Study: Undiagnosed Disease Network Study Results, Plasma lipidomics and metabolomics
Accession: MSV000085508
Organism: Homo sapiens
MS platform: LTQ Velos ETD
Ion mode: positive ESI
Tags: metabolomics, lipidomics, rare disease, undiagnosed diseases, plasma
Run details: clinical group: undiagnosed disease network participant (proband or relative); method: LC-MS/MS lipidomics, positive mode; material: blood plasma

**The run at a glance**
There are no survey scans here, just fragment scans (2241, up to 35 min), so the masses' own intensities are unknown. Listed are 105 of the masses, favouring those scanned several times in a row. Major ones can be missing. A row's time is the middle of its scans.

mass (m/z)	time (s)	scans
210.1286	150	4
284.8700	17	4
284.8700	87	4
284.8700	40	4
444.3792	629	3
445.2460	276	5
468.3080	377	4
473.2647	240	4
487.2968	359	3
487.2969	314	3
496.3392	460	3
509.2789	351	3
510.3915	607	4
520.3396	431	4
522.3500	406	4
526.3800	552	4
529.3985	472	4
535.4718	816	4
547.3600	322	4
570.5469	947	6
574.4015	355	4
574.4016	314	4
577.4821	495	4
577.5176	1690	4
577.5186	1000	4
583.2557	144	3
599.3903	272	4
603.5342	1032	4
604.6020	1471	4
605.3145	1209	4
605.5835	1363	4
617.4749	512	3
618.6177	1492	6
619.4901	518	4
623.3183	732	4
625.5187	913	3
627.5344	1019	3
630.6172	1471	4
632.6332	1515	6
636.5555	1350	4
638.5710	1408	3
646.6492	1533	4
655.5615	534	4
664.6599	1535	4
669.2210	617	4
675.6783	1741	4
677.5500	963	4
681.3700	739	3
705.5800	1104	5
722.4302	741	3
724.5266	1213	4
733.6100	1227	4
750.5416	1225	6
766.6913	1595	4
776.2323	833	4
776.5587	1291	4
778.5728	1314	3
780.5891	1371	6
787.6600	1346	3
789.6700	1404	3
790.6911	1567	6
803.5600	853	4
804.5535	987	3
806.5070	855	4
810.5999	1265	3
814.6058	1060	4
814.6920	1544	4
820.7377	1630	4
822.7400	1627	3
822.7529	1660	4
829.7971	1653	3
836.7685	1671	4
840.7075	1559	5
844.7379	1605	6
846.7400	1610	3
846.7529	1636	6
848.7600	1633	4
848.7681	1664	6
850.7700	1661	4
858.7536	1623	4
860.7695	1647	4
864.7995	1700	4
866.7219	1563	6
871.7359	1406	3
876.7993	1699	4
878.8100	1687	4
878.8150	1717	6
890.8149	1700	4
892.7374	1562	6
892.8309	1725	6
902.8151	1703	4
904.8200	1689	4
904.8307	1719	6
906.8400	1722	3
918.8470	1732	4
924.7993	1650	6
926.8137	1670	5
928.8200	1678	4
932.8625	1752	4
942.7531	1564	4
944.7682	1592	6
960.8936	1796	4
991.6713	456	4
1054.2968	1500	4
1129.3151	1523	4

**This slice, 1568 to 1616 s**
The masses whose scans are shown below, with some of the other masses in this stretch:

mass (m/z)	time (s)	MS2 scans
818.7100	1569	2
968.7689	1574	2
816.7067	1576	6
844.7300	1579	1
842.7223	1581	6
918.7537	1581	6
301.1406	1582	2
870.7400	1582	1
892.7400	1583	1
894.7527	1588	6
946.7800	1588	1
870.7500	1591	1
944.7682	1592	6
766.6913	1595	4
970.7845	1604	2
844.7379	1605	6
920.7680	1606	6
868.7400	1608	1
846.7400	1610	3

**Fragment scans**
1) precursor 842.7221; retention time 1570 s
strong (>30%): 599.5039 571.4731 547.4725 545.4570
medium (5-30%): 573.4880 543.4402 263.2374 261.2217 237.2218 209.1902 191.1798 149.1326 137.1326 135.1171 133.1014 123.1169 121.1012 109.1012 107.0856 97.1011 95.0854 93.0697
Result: Level 3: TG 50:5 | C53H92O6 | [M+NH4]+. Only the total of carbons and double bonds is known.
Annotated peaks:
  m/z 599.5039 C39H67O4+
  m/z 573.4880 C37H65O4+
  m/z 571.4731 C37H63O4+
  m/z 547.4725 C35H63O4+
  m/z 545.4570 C35H61O4+
  m/z 543.4402 C35H59O4+
  m/z 263.2374 C18H31O+
  m/z 261.2217 C18H29O+
  m/z 237.2218 C16H29O+
  m/z 209.1902 C14H25O+
  m/z 191.1798 C14H23+
  m/z 149.1326 C11H17+
  m/z 137.1326 C10H17+
  m/z 135.1171 C10H15+
  m/z 133.1014 C10H13+
  m/z 123.1169 C9H15+
  m/z 121.1012 C9H13+
  m/z 109.1012 C8H13+
  m/z 107.0856 C8H11+
  m/z 97.1011 C7H13+
  m/z 95.0854 C7H11+
  m/z 93.0697 C7H9+

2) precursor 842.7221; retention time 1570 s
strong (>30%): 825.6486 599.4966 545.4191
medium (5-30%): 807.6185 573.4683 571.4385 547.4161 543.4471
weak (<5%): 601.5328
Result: Ion formula probably C53H96NO6+. Much of the strong signal is not assigned to this ion.

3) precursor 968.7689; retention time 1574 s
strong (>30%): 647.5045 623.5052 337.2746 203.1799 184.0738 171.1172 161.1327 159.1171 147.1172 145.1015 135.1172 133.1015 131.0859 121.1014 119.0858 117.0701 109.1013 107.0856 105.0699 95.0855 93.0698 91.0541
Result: Level 3: TG 60:12 | C63H98O6 | [M+NH4]+.
Annotated peaks:
  m/z 647.5045 C43H67O4+
  m/z 623.5052 C41H67O4+
  m/z 337.2746 C21H37O3+
  m/z 203.1799 C15H23+
  m/z 171.1172 C13H15+
  m/z 161.1327 C12H17+
  m/z 159.1171 C12H15+
  m/z 147.1172 C11H15+
  m/z 145.1015 C11H13+
  m/z 135.1172 C10H15+
  m/z 133.1015 C10H13+
  m/z 131.0859 C10H11+
  m/z 121.1014 C9H13+
  m/z 119.0858 C9H11+
  m/z 117.0701 C9H9+
  m/z 109.1013 C8H13+
  m/z 107.0856 C8H11+
  m/z 105.0699 C8H9+
  m/z 95.0855 C7H11+
  m/z 93.0698 C7H9+
  m/z 91.0541 C7H7+

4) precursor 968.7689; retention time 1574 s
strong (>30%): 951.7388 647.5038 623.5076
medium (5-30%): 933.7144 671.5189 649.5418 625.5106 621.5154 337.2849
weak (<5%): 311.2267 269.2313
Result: Ion formula C63H102NO6+; adduct and structure open. Class: Glycerolipids.
Annotated peaks:
  m/z 649.5418 C40H73O6+
  m/z 647.5038 C43H67O4+
  m/z 623.5076 C44H65NO+•

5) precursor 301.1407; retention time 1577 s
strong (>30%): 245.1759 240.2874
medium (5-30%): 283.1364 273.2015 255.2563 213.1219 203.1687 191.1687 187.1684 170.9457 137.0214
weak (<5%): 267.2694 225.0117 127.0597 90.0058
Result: Ion formula probably C16H22NaO4+. This scan alone may not settle the call. Much of the strong signal is not assigned to this ion.

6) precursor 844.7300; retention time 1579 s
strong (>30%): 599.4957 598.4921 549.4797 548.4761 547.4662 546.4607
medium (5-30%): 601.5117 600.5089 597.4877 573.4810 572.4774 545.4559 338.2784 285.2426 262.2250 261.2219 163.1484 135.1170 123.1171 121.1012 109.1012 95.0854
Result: Ion formula probably C53H96NO6+. What was isolated is the M+2 isotope of that ion.

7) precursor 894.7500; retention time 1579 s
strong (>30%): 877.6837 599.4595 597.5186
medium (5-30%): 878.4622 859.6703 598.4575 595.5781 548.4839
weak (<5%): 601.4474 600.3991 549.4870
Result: Ion formula probably C57H100NO6+. This scan alone may not settle the call. Much of the strong signal is not assigned to this ion.

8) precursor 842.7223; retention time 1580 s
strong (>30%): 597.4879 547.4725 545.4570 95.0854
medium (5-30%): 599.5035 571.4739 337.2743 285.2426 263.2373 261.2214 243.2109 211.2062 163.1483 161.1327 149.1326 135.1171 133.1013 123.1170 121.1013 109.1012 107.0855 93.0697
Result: [M+NH4]+ of TG 50:5, C53H92O6 (rule-based lipid annotation). Only the total of carbons and double bonds is known.
Annotated peaks:
  m/z 599.5035 C39H67O4+
  m/z 597.4879 C39H65O4+
  m/z 571.4739 C37H63O4+
  m/z 547.4725 C35H63O4+
  m/z 545.4570 C35H61O4+
  m/z 337.2743 C21H37O3+
  m/z 285.2426 C17H33O3+
  m/z 263.2373 C18H31O+
  m/z 261.2214 C18H29O+
  m/z 243.2109 C18H27+
  m/z 211.2062 C14H27O+
  m/z 163.1483 C12H19+
  m/z 161.1327 C12H17+
  m/z 149.1326 C11H17+
  m/z 135.1171 C10H15+
  m/z 133.1013 C10H13+
  m/z 123.1170 C9H15+
  m/z 121.1013 C9H13+
  m/z 109.1012 C8H13+
  m/z 107.0855 C8H11+
  m/z 95.0854 C7H11+
  m/z 93.0697 C7H9+

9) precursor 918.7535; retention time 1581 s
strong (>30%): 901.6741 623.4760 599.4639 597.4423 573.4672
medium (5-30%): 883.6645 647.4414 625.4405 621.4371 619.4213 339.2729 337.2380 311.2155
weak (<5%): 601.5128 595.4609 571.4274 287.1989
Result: Ion formula probably C59H100NO6+.

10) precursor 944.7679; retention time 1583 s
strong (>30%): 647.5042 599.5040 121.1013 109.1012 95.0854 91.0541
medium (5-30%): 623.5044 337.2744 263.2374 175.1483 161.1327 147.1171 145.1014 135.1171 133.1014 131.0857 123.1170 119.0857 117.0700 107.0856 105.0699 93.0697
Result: [M+NH4]+ of TG 58:10, C61H98O6 (rule-based lipid annotation). Only the total of carbons and double bonds is known.
Annotated peaks:
  m/z 647.5042 C43H67O4+
  m/z 623.5044 C41H67O4+
  m/z 599.5040 C39H67O4+
  m/z 337.2744 C21H37O3+
  m/z 263.2374 C18H31O+
  m/z 175.1483 C13H19+
  m/z 161.1327 C12H17+
  m/z 147.1171 C11H15+
  m/z 145.1014 C11H13+
  m/z 135.1171 C10H15+
  m/z 133.1014 C10H13+
  m/z 131.0857 C10H11+
  m/z 123.1170 C9H15+
  m/z 121.1013 C9H13+
  m/z 119.0857 C9H11+
  m/z 117.0700 C9H9+
  m/z 109.1012 C8H13+
  m/z 107.0856 C8H11+
  m/z 105.0699 C8H9+
  m/z 95.0854 C7H11+
  m/z 93.0697 C7H9+
  m/z 91.0541 C7H7+

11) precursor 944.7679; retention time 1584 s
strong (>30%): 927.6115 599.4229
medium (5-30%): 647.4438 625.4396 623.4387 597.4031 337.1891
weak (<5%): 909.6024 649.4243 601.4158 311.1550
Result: Ion formula probably C61H102NO6+. This scan alone may not settle the call.

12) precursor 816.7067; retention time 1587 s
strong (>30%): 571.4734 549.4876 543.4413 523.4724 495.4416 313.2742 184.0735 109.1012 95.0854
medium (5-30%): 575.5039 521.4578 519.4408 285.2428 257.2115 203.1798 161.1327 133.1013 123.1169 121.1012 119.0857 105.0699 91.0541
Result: Level 3: TG 48:4 | C51H90O6 | [M+NH4]+. Sum composition; the individual chains are not resolved.
Annotated peaks:
  m/z 575.5039 C37H67O4+
  m/z 571.4734 C37H63O4+
  m/z 549.4876 C35H65O4+
  m/z 543.4413 C35H59O4+
  m/z 523.4724 C33H63O4+
  m/z 521.4578 C33H61O4+
  m/z 519.4408 C33H59O4+
  m/z 495.4416 C31H59O4+
  m/z 313.2742 C19H37O3+
  m/z 285.2428 C17H33O3+
  m/z 257.2115 C15H29O3+
  m/z 203.1798 C15H23+
  m/z 161.1327 C12H17+
  m/z 133.1013 C10H13+
  m/z 123.1169 C9H15+
  m/z 121.1012 C9H13+
  m/z 119.0857 C9H11+
  m/z 109.1012 C8H13+
  m/z 105.0699 C8H9+
  m/z 95.0854 C7H11+
  m/z 91.0541 C7H7+

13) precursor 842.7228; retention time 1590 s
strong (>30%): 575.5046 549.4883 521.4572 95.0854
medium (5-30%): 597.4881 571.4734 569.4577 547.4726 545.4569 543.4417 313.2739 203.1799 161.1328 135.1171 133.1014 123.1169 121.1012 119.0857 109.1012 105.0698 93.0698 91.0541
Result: [M+NH4]+ of TG 50:5, C53H92O6 (rule-based lipid annotation). Only the total of carbons and double bonds is known.
Annotated peaks:
  m/z 597.4881 C39H65O4+
  m/z 575.5046 C37H67O4+
  m/z 571.4734 C37H63O4+
  m/z 569.4577 C37H61O4+
  m/z 549.4883 C35H65O4+
  m/z 547.4726 C35H63O4+
  m/z 545.4569 C35H61O4+
  m/z 543.4417 C35H59O4+
  m/z 521.4572 C33H61O4+
  m/z 313.2739 C19H37O3+
  m/z 203.1799 C15H23+
  m/z 161.1328 C12H17+
  m/z 135.1171 C10H15+
  m/z 133.1014 C10H13+
  m/z 123.1169 C9H15+
  m/z 121.1012 C9H13+
  m/z 119.0857 C9H11+
  m/z 109.1012 C8H13+
  m/z 105.0698 C8H9+
  m/z 95.0854 C7H11+
  m/z 93.0698 C7H9+
  m/z 91.0541 C7H7+

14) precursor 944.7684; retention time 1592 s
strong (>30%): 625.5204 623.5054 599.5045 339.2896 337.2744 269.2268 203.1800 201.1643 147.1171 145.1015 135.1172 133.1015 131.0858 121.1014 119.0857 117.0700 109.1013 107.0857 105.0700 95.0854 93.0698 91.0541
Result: Lipid: TG 58:10 (C61H98O6, [M+NH4]+).
Annotated peaks:
  m/z 625.5204 C41H69O4+
  m/z 623.5054 C41H67O4+
  m/z 599.5045 C39H67O4+
  m/z 339.2896 C21H39O3+
  m/z 337.2744 C21H37O3+
  m/z 269.2268 C20H29+
  m/z 203.1800 C15H23+
  m/z 201.1643 C15H21+
  m/z 147.1171 C11H15+
  m/z 145.1015 C11H13+
  m/z 135.1172 C10H15+
  m/z 133.1015 C10H13+
  m/z 131.0858 C10H11+
  m/z 121.1014 C9H13+
  m/z 119.0857 C9H11+
  m/z 117.0700 C9H9+
  m/z 109.1013 C8H13+
  m/z 107.0857 C8H11+
  m/z 105.0700 C8H9+
  m/z 95.0854 C7H11+
  m/z 93.0698 C7H9+
  m/z 91.0541 C7H7+

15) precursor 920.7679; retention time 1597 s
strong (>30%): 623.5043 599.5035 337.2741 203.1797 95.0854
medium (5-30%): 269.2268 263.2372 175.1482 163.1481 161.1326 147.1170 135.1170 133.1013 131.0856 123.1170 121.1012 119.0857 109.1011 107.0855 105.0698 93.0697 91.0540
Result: [M+NH4]+ of TG 56:8, C59H98O6 (rule-based lipid annotation). Only the total of carbons and double bonds is known.
Annotated peaks:
  m/z 623.5043 C41H67O4+
  m/z 599.5035 C39H67O4+
  m/z 337.2741 C21H37O3+
  m/z 269.2268 C20H29+
  m/z 263.2372 C18H31O+
  m/z 203.1797 C15H23+
  m/z 175.1482 C13H19+
  m/z 163.1481 C12H19+
  m/z 161.1326 C12H17+
  m/z 147.1170 C11H15+
  m/z 135.1170 C10H15+
  m/z 133.1013 C10H13+
  m/z 131.0856 C10H11+
  m/z 123.1170 C9H15+
  m/z 121.1012 C9H13+
  m/z 119.0857 C9H11+
  m/z 109.1011 C8H13+
  m/z 107.0855 C8H11+
  m/z 105.0698 C8H9+
  m/z 95.0854 C7H11+
  m/z 93.0697 C7H9+
  m/z 91.0540 C7H7+

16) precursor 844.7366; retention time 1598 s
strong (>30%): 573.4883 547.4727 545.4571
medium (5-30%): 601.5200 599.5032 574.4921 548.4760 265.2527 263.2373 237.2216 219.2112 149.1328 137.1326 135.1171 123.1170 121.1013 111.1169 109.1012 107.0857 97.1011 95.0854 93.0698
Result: [M+NH4]+ of TG 50:4, C53H94O6 (rule-based lipid annotation).
Annotated peaks:
  m/z 601.5200 C39H69O4+
  m/z 599.5032 C39H67O4+
  m/z 573.4883 C37H65O4+
  m/z 547.4727 C35H63O4+
  m/z 545.4571 C35H61O4+
  m/z 265.2527 C18H33O+
  m/z 263.2373 C18H31O+
  m/z 237.2216 C16H29O+
  m/z 219.2112 C16H27+
  m/z 149.1328 C11H17+
  m/z 137.1326 C10H17+
  m/z 135.1171 C10H15+
  m/z 123.1170 C9H15+
  m/z 121.1013 C9H13+
  m/z 111.1169 C8H15+
  m/z 109.1012 C8H13+
  m/z 107.0857 C8H11+
  m/z 97.1011 C7H13+
  m/z 95.0854 C7H11+
  m/z 93.0698 C7H9+

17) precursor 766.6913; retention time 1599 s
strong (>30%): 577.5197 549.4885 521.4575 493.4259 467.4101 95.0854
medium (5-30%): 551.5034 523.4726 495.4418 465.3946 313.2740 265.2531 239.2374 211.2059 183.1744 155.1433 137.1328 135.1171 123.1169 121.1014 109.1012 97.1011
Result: [M+NH4]+ of TG 44:1, C47H88O6 (rule-based lipid annotation). Sum composition; the individual chains are not resolved.
Annotated peaks:
  m/z 577.5197 C37H69O4+ (loss of C10H23NO2)
  m/z 551.5034 C35H67O4+
  m/z 549.4885 C35H65O4+
  m/z 523.4726 C33H63O4+
  m/z 521.4575 C33H61O4+
  m/z 495.4418 C31H59O4+
  m/z 493.4259 C31H57O4+
  m/z 467.4101 C29H55O4+
  m/z 465.3946 C29H53O4+
  m/z 313.2740 C19H37O3+
  m/z 265.2531 C18H33O+
  m/z 239.2374 C16H31O+
  m/z 211.2059 C14H27O+
  m/z 183.1744 C12H23O+
  m/z 155.1433 C10H19O+
  m/z 137.1328 C10H17+
  m/z 135.1171 C10H15+
  m/z 123.1169 C9H15+
  m/z 121.1014 C9H13+
  m/z 109.1012 C8H13+
  m/z 97.1011 C7H13+
  m/z 95.0854 C7H11+

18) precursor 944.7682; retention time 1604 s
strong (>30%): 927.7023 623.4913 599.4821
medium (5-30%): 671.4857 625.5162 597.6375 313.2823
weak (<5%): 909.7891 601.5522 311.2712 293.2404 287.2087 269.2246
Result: Ion formula C61H102NO6+; adduct and structure open.
Annotated peaks:
  m/z 623.4913 C40H65NO4+•
  m/z 599.4821 C42H63O2+

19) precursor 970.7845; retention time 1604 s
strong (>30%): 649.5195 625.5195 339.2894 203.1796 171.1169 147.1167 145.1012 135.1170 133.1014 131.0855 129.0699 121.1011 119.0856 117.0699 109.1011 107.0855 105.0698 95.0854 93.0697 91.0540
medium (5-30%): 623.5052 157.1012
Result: [M+NH4]+ of TG 60:11, C63H100O6 (rule-based lipid annotation). Sum composition; the individual chains are not resolved.
Annotated peaks:
  m/z 649.5195 C43H69O4+
  m/z 625.5195 C41H69O4+
  m/z 623.5052 C41H67O4+
  m/z 339.2894 C21H39O3+
  m/z 203.1796 C15H23+
  m/z 171.1169 C13H15+
  m/z 157.1012 C12H13+
  m/z 147.1167 C11H15+
  m/z 145.1012 C11H13+
  m/z 135.1170 C10H15+
  m/z 133.1014 C10H13+
  m/z 131.0855 C10H11+
  m/z 129.0699 C10H9+
  m/z 121.1011 C9H13+
  m/z 119.0856 C9H11+
  m/z 117.0699 C9H9+
  m/z 109.1011 C8H13+
  m/z 107.0855 C8H11+
  m/z 105.0698 C8H9+
  m/z 95.0854 C7H11+
  m/z 93.0697 C7H9+
  m/z 91.0540 C7H7+

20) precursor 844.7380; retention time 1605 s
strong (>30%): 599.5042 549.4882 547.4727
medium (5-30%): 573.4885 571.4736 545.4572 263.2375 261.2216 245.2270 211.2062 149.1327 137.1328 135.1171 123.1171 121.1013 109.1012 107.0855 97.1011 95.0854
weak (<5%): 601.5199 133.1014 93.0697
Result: Lipid: TG 50:4 (C53H94O6, [M+NH4]+). Sum composition; the individual chains are not resolved.
Annotated peaks:
  m/z 601.5199 C39H69O4+
  m/z 599.5042 C39H67O4+
  m/z 573.4885 C37H65O4+
  m/z 571.4736 C37H63O4+
  m/z 549.4882 C35H65O4+
  m/z 547.4727 C35H63O4+
  m/z 545.4572 C35H61O4+
  m/z 263.2375 C18H31O+
  m/z 261.2216 C18H29O+
  m/z 245.2270 C18H29+
  m/z 211.2062 C14H27O+
  m/z 149.1327 C11H17+
  m/z 137.1328 C10H17+
  m/z 135.1171 C10H15+
  m/z 133.1014 C10H13+
  m/z 123.1171 C9H15+
  m/z 121.1013 C9H13+
  m/z 109.1012 C8H13+
  m/z 107.0855 C8H11+
  m/z 97.1011 C7H13+
  m/z 95.0854 C7H11+
  m/z 93.0697 C7H9+

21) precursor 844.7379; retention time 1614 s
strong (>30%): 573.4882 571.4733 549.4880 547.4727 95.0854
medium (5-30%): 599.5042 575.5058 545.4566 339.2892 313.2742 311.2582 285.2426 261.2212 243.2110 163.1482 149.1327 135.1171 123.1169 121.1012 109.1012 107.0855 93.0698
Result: [M+NH4]+ of TG 50:4, C53H94O6 (rule-based lipid annotation). Only the total of carbons and double bonds is known.
Annotated peaks:
  m/z 599.5042 C39H67O4+
  m/z 575.5058 C37H67O4+
  m/z 573.4882 C37H65O4+
  m/z 571.4733 C37H63O4+
  m/z 549.4880 C35H65O4+
  m/z 547.4727 C35H63O4+
  m/z 545.4566 C35H61O4+
  m/z 339.2892 C21H39O3+
  m/z 313.2742 C19H37O3+
  m/z 311.2582 C19H35O3+
  m/z 285.2426 C17H33O3+
  m/z 261.2212 C18H29O+
  m/z 243.2110 C18H27+
  m/z 163.1482 C12H19+
  m/z 149.1327 C11H17+
  m/z 135.1171 C10H15+
  m/z 123.1169 C9H15+
  m/z 121.1012 C9H13+
  m/z 109.1012 C8H13+
  m/z 107.0855 C8H11+
  m/z 95.0854 C7H11+
  m/z 93.0698 C7H9+

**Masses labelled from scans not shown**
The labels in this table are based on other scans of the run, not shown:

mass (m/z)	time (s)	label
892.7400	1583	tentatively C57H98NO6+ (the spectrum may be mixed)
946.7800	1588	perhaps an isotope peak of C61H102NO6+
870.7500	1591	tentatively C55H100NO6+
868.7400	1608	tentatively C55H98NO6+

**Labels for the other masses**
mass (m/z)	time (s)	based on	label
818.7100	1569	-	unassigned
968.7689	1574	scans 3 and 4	TG 60:12, C63H98O6 [M+NH4]+
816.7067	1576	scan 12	TG 48:4, C51H90O6 [M+NH4]+
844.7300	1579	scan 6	perhaps an isotope peak of C53H96NO6+
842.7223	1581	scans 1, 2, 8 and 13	TG 50:5, C53H92O6 [M+NH4]+
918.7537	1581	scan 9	tentatively C59H100NO6+
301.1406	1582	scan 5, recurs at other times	tentatively C16H22NaO4+ (the spectrum may be mixed) (perhaps background, or a peak's tail)
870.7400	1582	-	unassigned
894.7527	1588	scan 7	tentatively C57H100NO6+ (the spectrum may be mixed)
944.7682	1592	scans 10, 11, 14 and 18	TG 58:10, C61H98O6 [M+NH4]+
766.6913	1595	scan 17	TG 44:1, C47H88O6 [M+NH4]+
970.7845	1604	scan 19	TG 60:11, C63H100O6 [M+NH4]+
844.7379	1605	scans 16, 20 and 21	TG 50:4, C53H94O6 [M+NH4]+
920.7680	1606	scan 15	TG 56:8, C59H98O6 [M+NH4]+
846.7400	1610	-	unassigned